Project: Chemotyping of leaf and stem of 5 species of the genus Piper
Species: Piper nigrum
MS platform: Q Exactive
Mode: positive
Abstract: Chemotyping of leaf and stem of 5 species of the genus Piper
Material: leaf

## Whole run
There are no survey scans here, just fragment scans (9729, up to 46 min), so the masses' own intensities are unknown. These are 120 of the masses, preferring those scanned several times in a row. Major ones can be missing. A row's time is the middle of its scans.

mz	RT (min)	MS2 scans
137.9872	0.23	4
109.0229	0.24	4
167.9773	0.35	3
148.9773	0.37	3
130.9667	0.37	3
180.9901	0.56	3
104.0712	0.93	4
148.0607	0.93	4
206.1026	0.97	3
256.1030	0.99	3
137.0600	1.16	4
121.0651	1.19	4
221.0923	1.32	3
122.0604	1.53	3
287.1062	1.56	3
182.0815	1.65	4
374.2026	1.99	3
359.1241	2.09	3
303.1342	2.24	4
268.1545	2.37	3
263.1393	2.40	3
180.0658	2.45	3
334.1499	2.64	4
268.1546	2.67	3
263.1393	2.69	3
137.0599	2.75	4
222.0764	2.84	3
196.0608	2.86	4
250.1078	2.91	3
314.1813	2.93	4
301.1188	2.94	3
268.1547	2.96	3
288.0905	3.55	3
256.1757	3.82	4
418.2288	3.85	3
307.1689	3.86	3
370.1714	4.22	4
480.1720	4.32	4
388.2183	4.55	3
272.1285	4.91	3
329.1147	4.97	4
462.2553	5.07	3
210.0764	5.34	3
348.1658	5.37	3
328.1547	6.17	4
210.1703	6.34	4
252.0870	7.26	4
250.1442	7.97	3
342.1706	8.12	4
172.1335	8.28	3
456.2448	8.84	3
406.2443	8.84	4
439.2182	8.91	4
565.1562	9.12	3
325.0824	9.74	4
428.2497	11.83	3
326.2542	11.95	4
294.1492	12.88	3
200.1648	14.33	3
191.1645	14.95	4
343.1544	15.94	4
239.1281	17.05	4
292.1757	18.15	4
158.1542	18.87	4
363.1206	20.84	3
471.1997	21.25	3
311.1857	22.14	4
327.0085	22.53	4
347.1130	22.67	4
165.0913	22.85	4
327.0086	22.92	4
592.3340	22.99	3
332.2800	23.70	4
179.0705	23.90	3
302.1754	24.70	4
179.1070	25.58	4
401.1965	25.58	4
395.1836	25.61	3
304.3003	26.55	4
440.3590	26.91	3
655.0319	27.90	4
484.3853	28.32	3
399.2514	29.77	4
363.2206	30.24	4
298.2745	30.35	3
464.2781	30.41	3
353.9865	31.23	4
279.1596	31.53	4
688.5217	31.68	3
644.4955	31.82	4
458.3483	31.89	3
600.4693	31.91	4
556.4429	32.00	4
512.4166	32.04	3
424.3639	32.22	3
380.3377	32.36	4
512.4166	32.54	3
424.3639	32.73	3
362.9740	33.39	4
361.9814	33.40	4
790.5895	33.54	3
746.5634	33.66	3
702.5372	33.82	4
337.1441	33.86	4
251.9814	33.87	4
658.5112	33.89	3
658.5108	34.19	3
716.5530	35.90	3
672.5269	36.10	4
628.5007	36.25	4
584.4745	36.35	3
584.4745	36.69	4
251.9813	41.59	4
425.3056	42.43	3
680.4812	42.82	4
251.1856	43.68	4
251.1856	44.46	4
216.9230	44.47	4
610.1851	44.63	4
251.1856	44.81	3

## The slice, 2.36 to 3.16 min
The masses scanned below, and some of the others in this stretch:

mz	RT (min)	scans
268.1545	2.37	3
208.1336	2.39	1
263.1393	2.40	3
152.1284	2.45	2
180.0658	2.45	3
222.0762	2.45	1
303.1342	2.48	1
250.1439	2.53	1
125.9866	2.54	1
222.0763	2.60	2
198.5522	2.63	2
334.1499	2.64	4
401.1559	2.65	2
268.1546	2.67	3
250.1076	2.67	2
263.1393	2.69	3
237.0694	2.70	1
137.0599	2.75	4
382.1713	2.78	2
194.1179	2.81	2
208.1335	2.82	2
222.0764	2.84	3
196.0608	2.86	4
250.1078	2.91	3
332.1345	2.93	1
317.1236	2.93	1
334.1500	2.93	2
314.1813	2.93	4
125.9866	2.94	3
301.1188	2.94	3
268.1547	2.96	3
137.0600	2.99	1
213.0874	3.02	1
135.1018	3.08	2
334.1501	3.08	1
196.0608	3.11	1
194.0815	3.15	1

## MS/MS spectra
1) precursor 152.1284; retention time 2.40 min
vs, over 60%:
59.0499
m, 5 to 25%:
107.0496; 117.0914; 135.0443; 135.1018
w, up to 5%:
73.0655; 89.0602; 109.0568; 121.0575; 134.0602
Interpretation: Ion C6H18NO3+, likely [M+NH4]+ of C6H14O3; structure open. Confidence 0.95.
Fragment ions:
59.0499: C3H7O+
73.0655: C4H9O+
117.0914: C6H13O2+ (H2O + NH3 lost)
135.1018: C6H15O3+ (NH3 lost)

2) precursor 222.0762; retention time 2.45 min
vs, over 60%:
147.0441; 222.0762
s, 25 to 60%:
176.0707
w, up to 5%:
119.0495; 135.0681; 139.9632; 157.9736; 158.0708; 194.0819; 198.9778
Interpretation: Tentatively 2-[[(E)-3-(4-hydroxyphenyl)prop-2-enoyl]amino]acetic acid, O=C(O)CNC(=O)C=Cc1ccc(O)cc1 or a related isomer (C11H11NO4, [M+H]+). Confidence 0.50. Class: Carboxylic acids and derivatives.
Fragment ions:
147.0441: C9H7O2+ (C2H5NO2 lost)
176.0707: C10H10NO2+ (CH2O2 lost)
194.0819: C10H12NO3+ (CO lost)
222.0762: C11H12NO4+ precursor
Chance of each structure for C11H11NO4 [M+H]+:
2-[[(E)-3-(4-hydroxyphenyl)prop-2-enoyl]amino]acetic acid, O=C(O)CNC(=O)C=Cc1ccc(O)cc1 (43%)
other (57%)

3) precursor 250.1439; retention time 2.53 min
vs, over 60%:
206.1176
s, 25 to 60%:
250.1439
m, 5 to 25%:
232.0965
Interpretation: Ion formula probably C14H20NO3+. Confidence 0.84.
Fragment ions:
206.1176: C12H16NO2+ (C2H4O lost)
250.1439: C14H20NO3+ precursor

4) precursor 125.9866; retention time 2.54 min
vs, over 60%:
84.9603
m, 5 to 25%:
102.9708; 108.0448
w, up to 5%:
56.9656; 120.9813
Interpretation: Likely calcium adduct ion: CaC3H4NO2+. Confidence 0.65.

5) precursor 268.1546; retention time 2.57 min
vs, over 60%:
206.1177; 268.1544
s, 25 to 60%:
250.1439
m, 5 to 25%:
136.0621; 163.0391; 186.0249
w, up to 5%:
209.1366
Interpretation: Ion formula probably C14H22NO4+. Confidence 0.67.
Fragment ions:
206.1177: C12H16NO2+ (C2H6O2 lost)
250.1439: C14H20NO3+ (H2O lost)
268.1544: C14H22NO4+ precursor

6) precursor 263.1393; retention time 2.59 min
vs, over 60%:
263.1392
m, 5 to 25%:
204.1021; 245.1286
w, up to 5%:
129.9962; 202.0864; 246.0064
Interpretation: Ion C14H19N2O3+, likely [M+H]+ of C14H18N2O3; structure open. Confidence 0.82.
Fragment ions:
202.0864: C12H12NO2+ (C2H7NO lost)
204.1021: C12H14NO2+ (C2H5NO lost)
245.1286: C14H17N2O2+ (H2O lost)
263.1392: C14H19N2O3+ precursor

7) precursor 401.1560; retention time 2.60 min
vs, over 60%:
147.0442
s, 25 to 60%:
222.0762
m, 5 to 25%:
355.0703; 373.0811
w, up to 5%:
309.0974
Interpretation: Ion C17H25N2O9+, likely [M+NH4]+ of C17H21NO9; structure open. Confidence 0.99.
Fragment ions:
147.0442: C9H7O2+
222.0762: C11H12NO4+ (C6H13NO5 lost)

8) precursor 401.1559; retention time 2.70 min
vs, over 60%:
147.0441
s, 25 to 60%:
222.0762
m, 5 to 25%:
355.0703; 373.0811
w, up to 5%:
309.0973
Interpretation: Ion C17H25N2O9+, likely [M+NH4]+ of C17H21NO9; structure open. Confidence 0.99.
Fragment ions:
147.0441: C9H7O2+
222.0762: C11H12NO4+ (C6H13NO5 lost)

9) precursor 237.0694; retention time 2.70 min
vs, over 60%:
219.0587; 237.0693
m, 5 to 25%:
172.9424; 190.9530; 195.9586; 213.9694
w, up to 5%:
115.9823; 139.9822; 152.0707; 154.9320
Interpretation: Formula candidates: C11H13N2O2S+ 0.69. If right, neutral C11H12N2O2S, [M+H]+. Precursor loses H2O to 219.0587.

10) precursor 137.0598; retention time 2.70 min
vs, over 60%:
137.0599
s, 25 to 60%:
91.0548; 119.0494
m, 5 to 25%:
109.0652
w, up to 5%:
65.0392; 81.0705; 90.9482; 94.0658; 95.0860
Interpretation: Ion formula C8H9O2+; adduct and structure open. Possibly formed in the source. Confidence 1.00.
Fragment ions:
81.0705: C6H9+ (C2O2 lost)
91.0548: C7H7+ (CH2O2 lost)
109.0652: C7H9O+ (CO lost)
119.0494: C8H7O+ (H2O lost)
137.0599: C8H9O2+ precursor

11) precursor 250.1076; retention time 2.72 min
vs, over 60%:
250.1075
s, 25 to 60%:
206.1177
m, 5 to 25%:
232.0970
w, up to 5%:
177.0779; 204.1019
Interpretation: Ion C13H16NO4+, likely [M+H]+ of C13H15NO4; structure open. Confidence 0.90.
Fragment ions:
204.1019: C12H14NO2+ (CH2O2 lost)
206.1177: C12H16NO2+ (CO2 lost)
232.0970: C13H14NO3+ (H2O lost)
250.1075: C13H16NO4+ precursor
Chance of each structure for C13H15NO4 [M+H]+:
CCC1(O)C(=O)OCc2c1cc1n(c2=O)CCC1 (8%)
Nc1c2c(c(C(=O)O)c3c1OCCC3)OCCC2 (3%)
other (89%)

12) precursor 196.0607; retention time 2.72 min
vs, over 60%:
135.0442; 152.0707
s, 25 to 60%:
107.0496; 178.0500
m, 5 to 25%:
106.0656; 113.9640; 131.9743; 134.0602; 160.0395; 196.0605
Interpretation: Ion formula C9H10NO4+; adduct and structure open. Confidence 1.00.
Fragment ions:
106.0656: C7H8N+ (C2H2O4 lost)
107.0496: C7H7O+ (C2H3NO3 lost)
134.0602: C8H8NO+ (CH2O3 lost)
135.0442: C8H7O2+ (CH3NO2 lost)
152.0707: C8H10NO2+ (CO2 lost)
160.0395: C9H6NO2+ (2 H2O lost)
178.0500: C9H8NO3+ (H2O lost)
196.0605: C9H10NO4+ precursor

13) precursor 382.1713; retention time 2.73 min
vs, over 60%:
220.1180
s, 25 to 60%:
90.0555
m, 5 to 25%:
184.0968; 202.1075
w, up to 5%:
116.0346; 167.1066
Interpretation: Ion formula C15H28NO10+; adduct and structure open. Confidence 1.00.
Fragment ions:
90.0555: C3H8NO2+
184.0968: C9H14NO3+ (C6H14O7 lost)
202.1075: C9H16NO4+ (C6H12O6 lost)
220.1180: C9H18NO5+ (C6H10O5 lost)

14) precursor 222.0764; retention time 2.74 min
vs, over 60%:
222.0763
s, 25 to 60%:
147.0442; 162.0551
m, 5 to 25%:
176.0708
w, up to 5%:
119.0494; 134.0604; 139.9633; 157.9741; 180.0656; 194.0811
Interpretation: Ion formula C11H12NO4+; adduct and structure open. Confidence 1.00. Class: Carboxylic acids and derivatives.
Fragment ions:
147.0442: C9H7O2+ (C2H5NO2 lost)
162.0551: C9H8NO2+ (C2H4O2 lost)
176.0708: C10H10NO2+ (CH2O2 lost)
180.0656: C9H10NO3+ (C2H2O lost)
222.0763: C11H12NO4+ precursor

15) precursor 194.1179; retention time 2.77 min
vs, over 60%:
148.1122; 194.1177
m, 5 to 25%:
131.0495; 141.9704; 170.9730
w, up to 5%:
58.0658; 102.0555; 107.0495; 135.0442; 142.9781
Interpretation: Ion C11H16NO2+, likely [M+H]+ of C11H15NO2; structure open. Confidence 0.95.
Fragment ions:
102.0555: C4H8NO2+ (C7H8 lost)
131.0495: C9H7O+
148.1122: C10H14N+ (CH2O2 lost)
194.1177: C11H16NO2+ precursor
Chance of each structure for C11H15NO2 [M+H]+:
N,N-Dimethyl-phenylalanine, CN(C)C(Cc1ccccc1)C(=O)O (27%)
other (73%)

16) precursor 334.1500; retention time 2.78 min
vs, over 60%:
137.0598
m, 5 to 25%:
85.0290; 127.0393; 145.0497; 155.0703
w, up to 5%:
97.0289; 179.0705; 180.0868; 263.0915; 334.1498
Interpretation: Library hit: 2-Hydroxy-4-(2-hydroxyethyl)phenyl-beta-D-glucopyranoside; C14H20O8; [M+NH4]+; OCCc1ccc(OC2OC(CO)C(O)C(O)C2O)c(O)c1. No standard was run, so an isomer is possible.
Fragment ions:
85.0290: C4H5O2+
127.0393: C6H7O3+
137.0598: C8H9O2+ (C6H15NO6 lost)
145.0497: C6H9O4+ (C8H15NO4 lost)
155.0703: C8H11O3+ (C6H13NO5 lost)
179.0705: C10H11O3+
180.0868: C6H14NO5+ (C8H10O3 lost)
263.0915: C14H15O5+
334.1498: C14H24NO8+ precursor

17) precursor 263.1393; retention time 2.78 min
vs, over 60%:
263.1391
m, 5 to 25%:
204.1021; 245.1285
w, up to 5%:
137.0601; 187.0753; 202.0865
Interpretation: Ion C14H19N2O3+, likely [M+H]+ of C14H18N2O3; structure open. Confidence 0.82.
Fragment ions:
202.0865: C12H12NO2+ (C2H7NO lost)
204.1021: C12H14NO2+ (C2H5NO lost)
245.1285: C14H17N2O2+ (H2O lost)
263.1391: C14H19N2O3+ precursor

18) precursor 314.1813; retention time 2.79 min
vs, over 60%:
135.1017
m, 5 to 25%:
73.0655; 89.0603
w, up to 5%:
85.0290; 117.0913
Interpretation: Ion C12H28NO8+, likely [M+NH4]+ of C12H24O8; structure open. Confidence 1.00.
Fragment ions:
73.0655: C4H9O+
89.0603: C4H9O2+
117.0913: C6H13O2+ (C6H15NO6 lost)
135.1017: C6H15O3+ (C6H13NO5 lost)
Chance of each structure for C12H24O8 [M+NH4]+:
CCOCCOCCOC1OC(CO)C(O)C(O)C1O (in silico) (18%)
other (82%)

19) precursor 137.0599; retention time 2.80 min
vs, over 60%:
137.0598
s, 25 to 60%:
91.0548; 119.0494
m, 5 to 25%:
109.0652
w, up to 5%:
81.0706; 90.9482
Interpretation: Ion formula C8H9O2+; adduct and structure open. Possibly formed in the source. Confidence 1.00.
Fragment ions:
81.0706: C6H9+ (C2O2 lost)
91.0548: C7H7+ (CH2O2 lost)
109.0652: C7H9O+ (CO lost)
119.0494: C8H7O+ (H2O lost)
137.0598: C8H9O2+ precursor

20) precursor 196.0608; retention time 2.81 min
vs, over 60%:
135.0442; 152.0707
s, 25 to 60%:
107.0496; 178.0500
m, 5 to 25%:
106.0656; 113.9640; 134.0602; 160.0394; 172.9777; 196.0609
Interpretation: Ion formula C9H10NO4+; adduct and structure open. Confidence 1.00.
Fragment ions:
106.0656: C7H8N+ (C2H2O4 lost)
107.0496: C7H7O+ (C2H3NO3 lost)
134.0602: C8H8NO+ (CH2O3 lost)
135.0442: C8H7O2+ (CH3NO2 lost)
152.0707: C8H10NO2+ (CO2 lost)
160.0394: C9H6NO2+ (2 H2O lost)
178.0500: C9H8NO3+ (H2O lost)
196.0609: C9H10NO4+ precursor

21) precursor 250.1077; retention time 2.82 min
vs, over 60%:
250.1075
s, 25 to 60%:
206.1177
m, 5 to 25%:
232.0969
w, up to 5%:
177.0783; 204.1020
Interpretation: Ion C13H16NO4+, likely [M+H]+ of C13H15NO4; structure open. Confidence 0.90.
Fragment ions:
204.1020: C12H14NO2+ (CH2O2 lost)
206.1177: C12H16NO2+ (CO2 lost)
232.0969: C13H14NO3+ (H2O lost)
250.1075: C13H16NO4+ precursor

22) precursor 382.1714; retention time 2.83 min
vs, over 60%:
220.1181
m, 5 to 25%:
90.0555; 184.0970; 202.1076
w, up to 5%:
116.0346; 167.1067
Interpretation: Ion formula C15H28NO10+; adduct and structure open. Confidence 1.00.
Fragment ions:
90.0555: C3H8NO2+
184.0970: C9H14NO3+ (C6H14O7 lost)
202.1076: C9H16NO4+ (C6H12O6 lost)
220.1181: C9H18NO5+ (C6H10O5 lost)

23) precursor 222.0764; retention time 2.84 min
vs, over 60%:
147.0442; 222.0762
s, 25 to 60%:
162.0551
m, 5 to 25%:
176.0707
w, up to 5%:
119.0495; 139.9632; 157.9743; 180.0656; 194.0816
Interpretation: Ion C11H12NO4+, likely [M+H]+ of C11H11NO4; structure open. Confidence 0.97.
Fragment ions:
147.0442: C9H7O2+ (C2H5NO2 lost)
162.0551: C9H8NO2+ (C2H4O2 lost)
176.0707: C10H10NO2+ (CH2O2 lost)
180.0656: C9H10NO3+ (C2H2O lost)
222.0762: C11H12NO4+ precursor
Chance of each structure for C11H11NO4 [M+H]+:
2-[[(E)-3-(4-hydroxyphenyl)prop-2-enoyl]amino]acetic acid, O=C(O)CNC(=O)C=Cc1ccc(O)cc1 (43%)
other (57%)

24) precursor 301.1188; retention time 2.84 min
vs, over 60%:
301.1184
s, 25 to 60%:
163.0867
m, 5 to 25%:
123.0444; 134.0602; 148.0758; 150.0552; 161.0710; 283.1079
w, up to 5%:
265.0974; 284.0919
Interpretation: Ion formula C16H17N2O4+; adduct and structure open. Confidence 0.99.
Fragment ions:
123.0444: C7H7O2+ (C9H10N2O2 lost)
134.0602: C8H8NO+ (C8H9NO3 lost)
148.0758: C9H10NO+ (C7H7NO3 lost)
150.0552: C8H8NO2+ (C8H9NO2 lost)
161.0710: C9H9N2O+ (C7H8O3 lost)
163.0867: C9H11N2O+ (C7H6O3 lost)
265.0974: C16H13N2O2+ (2 H2O lost)
283.1079: C16H15N2O3+ (H2O lost)
284.0919: C16H14NO4+ (NH3 lost)
301.1184: C16H17N2O4+ precursor

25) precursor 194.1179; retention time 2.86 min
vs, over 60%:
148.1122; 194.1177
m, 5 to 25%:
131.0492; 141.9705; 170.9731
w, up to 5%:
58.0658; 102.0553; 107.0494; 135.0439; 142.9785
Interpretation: Ion C11H16NO2+, likely [M+H]+ of C11H15NO2; structure open. Confidence 0.95.
Fragment ions:
131.0492: C9H7O+
135.0439: C8H7O2+ (C3H9N lost)
148.1122: C10H14N+ (CH2O2 lost)
194.1177: C11H16NO2+ precursor
Chance of each structure for C11H15NO2 [M+H]+:
N,N-Dimethyl-phenylalanine, CN(C)C(Cc1ccccc1)C(=O)O (27%)
other (73%)

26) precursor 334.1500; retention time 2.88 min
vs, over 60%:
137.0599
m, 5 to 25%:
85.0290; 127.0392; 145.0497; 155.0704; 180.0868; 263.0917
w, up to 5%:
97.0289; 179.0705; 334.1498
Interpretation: C14H20O8, seen as [M+NH4]+. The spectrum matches 2-Hydroxy-4-(2-hydroxyethyl)phenyl-beta-D-glucopyranoside, OCCc1ccc(OC2OC(CO)C(O)C(O)C2O)c(O)c1 (MSI level 2). A positional isomer or stereoisomer could give the same spectrum.
Fragment ions:
85.0290: C4H5O2+
127.0392: C6H7O3+
137.0599: C8H9O2+ (C6H15NO6 lost)
145.0497: C6H9O4+ (C8H15NO4 lost)
155.0704: C8H11O3+ (C6H13NO5 lost)
179.0705: C10H11O3+
180.0868: C6H14NO5+ (C8H10O3 lost)
263.0917: C14H15O5+
334.1498: C14H24NO8+ precursor

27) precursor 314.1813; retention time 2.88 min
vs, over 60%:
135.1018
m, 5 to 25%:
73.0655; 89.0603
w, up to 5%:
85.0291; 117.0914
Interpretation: Ion C12H28NO8+, likely [M+NH4]+ of C12H24O8; structure open. Confidence 1.00.
Fragment ions:
73.0655: C4H9O+
89.0603: C4H9O2+
135.1018: C6H15O3+ (C6H13NO5 lost)
Chance of each structure for C12H24O8 [M+NH4]+:
CCOCCOCCOC1OC(CO)C(O)C(O)C1O (in silico) (18%)
other (82%)

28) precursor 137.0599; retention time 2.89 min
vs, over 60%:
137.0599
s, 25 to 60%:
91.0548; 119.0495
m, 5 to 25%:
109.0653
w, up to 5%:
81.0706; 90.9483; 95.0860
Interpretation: Ion formula C8H9O2+; adduct and structure open. Confidence 1.00.
Fragment ions:
81.0706: C6H9+ (C2O2 lost)
91.0548: C7H7+ (CH2O2 lost)
109.0653: C7H9O+ (CO lost)
119.0495: C8H7O+ (H2O lost)
137.0599: C8H9O2+ precursor

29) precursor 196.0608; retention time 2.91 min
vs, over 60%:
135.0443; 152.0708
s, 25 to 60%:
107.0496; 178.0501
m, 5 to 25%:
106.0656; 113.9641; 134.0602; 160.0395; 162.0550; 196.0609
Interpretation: Ion formula C9H10NO4+; adduct and structure open. Confidence 1.00.
Fragment ions:
106.0656: C7H8N+ (C2H2O4 lost)
107.0496: C7H7O+ (C2H3NO3 lost)
134.0602: C8H8NO+ (CH2O3 lost)
135.0443: C8H7O2+ (CH3NO2 lost)
152.0708: C8H10NO2+ (CO2 lost)
160.0395: C9H6NO2+ (2 H2O lost)
178.0501: C9H8NO3+ (H2O lost)
196.0609: C9H10NO4+ precursor

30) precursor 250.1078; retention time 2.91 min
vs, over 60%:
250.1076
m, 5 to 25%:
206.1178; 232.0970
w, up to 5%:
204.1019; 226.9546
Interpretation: Ion C13H16NO4+, likely [M+H]+ of C13H15NO4; structure open. Confidence 0.90.
Fragment ions:
204.1019: C12H14NO2+ (CH2O2 lost)
206.1178: C12H16NO2+ (CO2 lost)
232.0970: C13H14NO3+ (H2O lost)
250.1076: C13H16NO4+ precursor
Chance of each structure for C13H15NO4 [M+H]+:
CCC1(O)C(=O)OCc2c1cc1n(c2=O)CCC1 (26%)
other (74%)

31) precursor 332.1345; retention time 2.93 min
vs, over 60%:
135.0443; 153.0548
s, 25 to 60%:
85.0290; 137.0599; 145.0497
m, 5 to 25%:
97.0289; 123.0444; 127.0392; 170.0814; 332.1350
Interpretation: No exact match. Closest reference: 3-[4-[(2S,3R,4S,5S,6R)-3,4,5-trihydroxy-6-(hydroxymethyl)oxan-2-yl]oxyphenyl]prop-2-enoic acid, O=C(O)C=Cc1ccc(OC2OC(CO)C(O)C(O)C2O)cc1 ([M+NH4]+ 344.1340), shifted by -12.0000 (-C). (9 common, 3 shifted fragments) That gives C14H18O8 ([M+NH4]+). The link is tentative.
Fragment ions:
85.0290: C4H5O2+
97.0289: C5H5O2+
123.0444: C7H7O2+
127.0392: C6H7O3+
135.0443: C8H7O2+ (C6H15NO6 lost)
145.0497: C6H9O4+ (C8H13NO4 lost)
153.0548: C8H9O3+ (C6H13NO5 lost)
332.1350: C14H22NO8+ precursor

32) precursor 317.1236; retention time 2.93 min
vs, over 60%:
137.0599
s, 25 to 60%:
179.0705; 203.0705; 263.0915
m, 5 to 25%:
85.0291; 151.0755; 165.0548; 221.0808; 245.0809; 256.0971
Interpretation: Appears at about the same time as scan 26, and the two masses fit one molecule, C14H20O8, as [M+NH4]+ there and [M+H]+ here. Without that clue: Tentatively Hydroxytyrosol 1-O-glucoside, OCC1OC(OCCc2ccc(O)c(O)c2)C(O)C(O)C1O or a related isomer (C14H20O8, [M+H]+). Confidence 0.51.
Fragment ions:
85.0291: C4H5O2+
137.0599: C8H9O2+ (C6H12O6 lost)
151.0755: C9H11O2+ (C5H10O6 lost)
165.0548: C9H9O3+ (C5H12O5 lost)
179.0705: C10H11O3+ (C4H10O5 lost)
203.0705: C12H11O3+
221.0808: C12H13O4+
245.0809: C14H13O4+
263.0915: C14H15O5+ (3 H2O lost)

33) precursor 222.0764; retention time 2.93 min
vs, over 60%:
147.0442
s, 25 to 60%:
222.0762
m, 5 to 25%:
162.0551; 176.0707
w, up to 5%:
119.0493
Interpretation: Ion C11H12NO4+, likely [M+H]+ of C11H11NO4; structure open. Confidence 0.99. Class: Carboxylic acids and derivatives.
Fragment ions:
147.0442: C9H7O2+ (C2H5NO2 lost)
162.0551: C9H8NO2+ (C2H4O2 lost)
176.0707: C10H10NO2+ (CH2O2 lost)
222.0762: C11H12NO4+ precursor
Chance of each structure for C11H11NO4 [M+H]+:
2-[[(E)-3-(4-hydroxyphenyl)prop-2-enoyl]amino]acetic acid, O=C(O)CNC(=O)C=Cc1ccc(O)cc1 (43%)
other (57%)

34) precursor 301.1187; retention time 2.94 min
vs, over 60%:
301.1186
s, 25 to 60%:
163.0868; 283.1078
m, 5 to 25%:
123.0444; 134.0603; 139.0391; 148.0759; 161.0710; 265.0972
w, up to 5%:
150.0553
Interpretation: Ion formula C16H17N2O4+; adduct and structure open. Confidence 0.99.
Fragment ions:
123.0444: C7H7O2+ (C9H10N2O2 lost)
134.0603: C8H8NO+ (C8H9NO3 lost)
139.0391: C7H7O3+ (C9H10N2O lost)
148.0759: C9H10NO+ (C7H7NO3 lost)
150.0553: C8H8NO2+ (C8H9NO2 lost)
161.0710: C9H9N2O+ (C7H8O3 lost)
163.0868: C9H11N2O+ (C7H6O3 lost)
265.0972: C16H13N2O2+ (2 H2O lost)
283.1078: C16H15N2O3+ (H2O lost)
301.1186: C16H17N2O4+ precursor

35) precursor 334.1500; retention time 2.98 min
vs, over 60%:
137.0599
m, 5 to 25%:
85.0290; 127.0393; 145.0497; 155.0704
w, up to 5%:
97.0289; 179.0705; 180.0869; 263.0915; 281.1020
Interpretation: Putatively 2-Hydroxy-4-(2-hydroxyethyl)phenyl-beta-D-glucopyranoside (C14H20O8, [M+NH4]+): OCCc1ccc(OC2OC(CO)C(O)C(O)C2O)c(O)c1 Isomers are not excluded.
Fragment ions:
85.0290: C4H5O2+
127.0393: C6H7O3+
137.0599: C8H9O2+ (C6H15NO6 lost)
145.0497: C6H9O4+ (C8H15NO4 lost)
155.0704: C8H11O3+ (C6H13NO5 lost)
179.0705: C10H11O3+
180.0869: C6H14NO5+ (C8H10O3 lost)
263.0915: C14H15O5+

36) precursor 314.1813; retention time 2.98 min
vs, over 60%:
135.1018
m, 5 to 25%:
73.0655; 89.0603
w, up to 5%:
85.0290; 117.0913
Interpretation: Ion C12H28NO8+, likely [M+NH4]+ of C12H24O8; structure open. Confidence 1.00.
Fragment ions:
73.0655: C4H9O+
89.0603: C4H9O2+
135.1018: C6H15O3+ (C6H13NO5 lost)
Chance of each structure for C12H24O8 [M+NH4]+:
CCOCCOCCOC1OC(CO)C(O)C(O)C1O (in silico) (18%)
other (82%)

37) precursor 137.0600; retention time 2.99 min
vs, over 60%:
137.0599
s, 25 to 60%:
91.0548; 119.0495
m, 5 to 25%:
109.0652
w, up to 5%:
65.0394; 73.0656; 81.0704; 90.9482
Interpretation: Ion formula C8H9O2+; adduct and structure open. Confidence 1.00.
Fragment ions:
81.0704: C6H9+ (C2O2 lost)
91.0548: C7H7+ (CH2O2 lost)
109.0652: C7H9O+ (CO lost)
119.0495: C8H7O+ (H2O lost)
137.0599: C8H9O2+ precursor

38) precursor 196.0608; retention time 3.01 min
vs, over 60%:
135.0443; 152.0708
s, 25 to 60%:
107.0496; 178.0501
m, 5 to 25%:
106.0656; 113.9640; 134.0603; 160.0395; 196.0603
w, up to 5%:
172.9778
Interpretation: Ion formula C9H10NO4+; adduct and structure open. Confidence 1.00.
Fragment ions:
106.0656: C7H8N+ (C2H2O4 lost)
107.0496: C7H7O+ (C2H3NO3 lost)
134.0603: C8H8NO+ (CH2O3 lost)
135.0443: C8H7O2+ (CH3NO2 lost)
152.0708: C8H10NO2+ (CO2 lost)
160.0395: C9H6NO2+ (2 H2O lost)
178.0501: C9H8NO3+ (H2O lost)
196.0603: C9H10NO4+ precursor

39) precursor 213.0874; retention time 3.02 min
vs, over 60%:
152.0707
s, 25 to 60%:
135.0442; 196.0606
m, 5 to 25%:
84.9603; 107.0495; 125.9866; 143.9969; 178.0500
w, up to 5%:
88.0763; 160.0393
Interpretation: Ion C9H13N2O4+, likely [M+H]+ of C9H12N2O4; structure open. Confidence 0.97.
Fragment ions:
88.0763: C4H10NO+ (C5H3NO3 lost)
107.0495: C7H7O+ (C2H6N2O3 lost)
135.0442: C8H7O2+ (CH6N2O2 lost)
152.0707: C8H10NO2+ (CH3NO2 lost)
178.0500: C9H8NO3+ (H2O + NH3 lost)
196.0606: C9H10NO4+ (NH3 lost)

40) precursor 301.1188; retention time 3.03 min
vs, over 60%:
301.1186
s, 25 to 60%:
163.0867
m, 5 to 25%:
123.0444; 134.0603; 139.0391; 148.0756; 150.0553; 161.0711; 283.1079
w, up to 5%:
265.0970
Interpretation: Ion formula C16H17N2O4+; adduct and structure open. Confidence 0.99.
Fragment ions:
123.0444: C7H7O2+ (C9H10N2O2 lost)
134.0603: C8H8NO+ (C8H9NO3 lost)
139.0391: C7H7O3+ (C9H10N2O lost)
148.0756: C9H10NO+ (C7H7NO3 lost)
150.0553: C8H8NO2+ (C8H9NO2 lost)
161.0711: C9H9N2O+ (C7H8O3 lost)
163.0867: C9H11N2O+ (C7H6O3 lost)
265.0970: C16H13N2O2+ (2 H2O lost)
283.1079: C16H15N2O3+ (H2O lost)
301.1186: C16H17N2O4+ precursor

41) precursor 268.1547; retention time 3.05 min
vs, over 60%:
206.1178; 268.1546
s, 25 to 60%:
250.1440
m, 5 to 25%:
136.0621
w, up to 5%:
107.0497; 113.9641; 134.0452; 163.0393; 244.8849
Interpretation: Ion formula probably C14H22NO4+. Confidence 0.67.
Fragment ions:
134.0452: C4H8NO4+ (C10H14 lost)
206.1178: C12H16NO2+ (C2H6O2 lost)
250.1440: C14H20NO3+ (H2O lost)
268.1546: C14H22NO4+ precursor

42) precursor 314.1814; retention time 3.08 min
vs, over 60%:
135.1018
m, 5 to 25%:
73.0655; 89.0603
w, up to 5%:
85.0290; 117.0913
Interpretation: Ion C12H28NO8+, likely [M+NH4]+ of C12H24O8; structure open. Confidence 1.00. Class: Organooxygen compounds.
Fragment ions:
73.0655: C4H9O+
89.0603: C4H9O2+
135.1018: C6H15O3+ (C6H13NO5 lost)
Chance of each structure for C12H24O8 [M+NH4]+:
CCOCCOCCOC1OC(CO)C(O)C(O)C1O (in silico) (18%)
other (82%)

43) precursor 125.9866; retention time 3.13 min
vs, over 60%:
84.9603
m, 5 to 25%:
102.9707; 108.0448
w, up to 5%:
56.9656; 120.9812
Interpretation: Likely calcium adduct ion: CaC3H4NO2+. Confidence 0.65.

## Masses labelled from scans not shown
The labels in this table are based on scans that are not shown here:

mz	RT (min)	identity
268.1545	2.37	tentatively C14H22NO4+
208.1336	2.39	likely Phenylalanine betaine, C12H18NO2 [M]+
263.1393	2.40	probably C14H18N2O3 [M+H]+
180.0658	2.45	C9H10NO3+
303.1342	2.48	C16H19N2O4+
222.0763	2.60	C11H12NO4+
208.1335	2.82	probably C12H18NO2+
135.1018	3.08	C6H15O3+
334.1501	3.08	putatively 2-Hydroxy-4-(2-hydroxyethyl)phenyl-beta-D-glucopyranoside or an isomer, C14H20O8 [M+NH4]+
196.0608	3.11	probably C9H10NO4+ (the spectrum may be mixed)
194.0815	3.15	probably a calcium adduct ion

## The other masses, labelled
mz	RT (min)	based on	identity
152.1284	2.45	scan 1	probably C6H14O3 [M+NH4]+
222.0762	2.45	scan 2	tentatively 2-[[(E)-3-(4-hydroxyphenyl)prop-2-enoyl]amino]acetic acid or an isomer, C11H11NO4 [M+H]+
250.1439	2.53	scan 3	tentatively C14H20NO3+
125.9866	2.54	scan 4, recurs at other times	probably a calcium adduct ion (perhaps background, or a peak's tail)
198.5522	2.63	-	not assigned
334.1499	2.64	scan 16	putatively 2-Hydroxy-4-(2-hydroxyethyl)phenyl-beta-D-glucopyranoside or an isomer, C14H20O8 [M+NH4]+
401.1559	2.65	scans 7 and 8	probably C17H21NO9 [M+NH4]+
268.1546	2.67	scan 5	tentatively C14H22NO4+
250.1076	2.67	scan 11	probably C13H15NO4 [M+H]+
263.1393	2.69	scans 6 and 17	probably C14H18N2O3 [M+H]+
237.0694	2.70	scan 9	not assigned
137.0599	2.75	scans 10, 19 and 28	C8H9O2+
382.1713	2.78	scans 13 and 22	C15H28NO10+
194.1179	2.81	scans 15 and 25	probably C11H15NO2 [M+H]+
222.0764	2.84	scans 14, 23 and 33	probably C11H11NO4 [M+H]+
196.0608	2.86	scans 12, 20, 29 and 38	C9H10NO4+
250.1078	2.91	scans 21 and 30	probably C13H15NO4 [M+H]+
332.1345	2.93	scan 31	probably C14H18O8 [M+NH4]+
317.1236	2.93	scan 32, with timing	tentatively Hydroxytyrosol 1-O-glucoside or an isomer, C14H20O8 [M+H]+, though it may just be [M+H]+ of the molecule that gives 334.1500 (C14H20O8)
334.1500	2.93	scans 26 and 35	putatively 2-Hydroxy-4-(2-hydroxyethyl)phenyl-beta-D-glucopyranoside or an isomer, C14H20O8 [M+NH4]+
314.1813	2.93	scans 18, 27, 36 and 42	probably C12H24O8 [M+NH4]+
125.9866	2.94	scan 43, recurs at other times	probably a calcium adduct ion (perhaps background, or a peak's tail)
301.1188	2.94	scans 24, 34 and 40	C16H17N2O4+
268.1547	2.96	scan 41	tentatively C14H22NO4+
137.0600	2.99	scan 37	C8H9O2+
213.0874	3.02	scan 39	probably C9H12N2O4 [M+H]+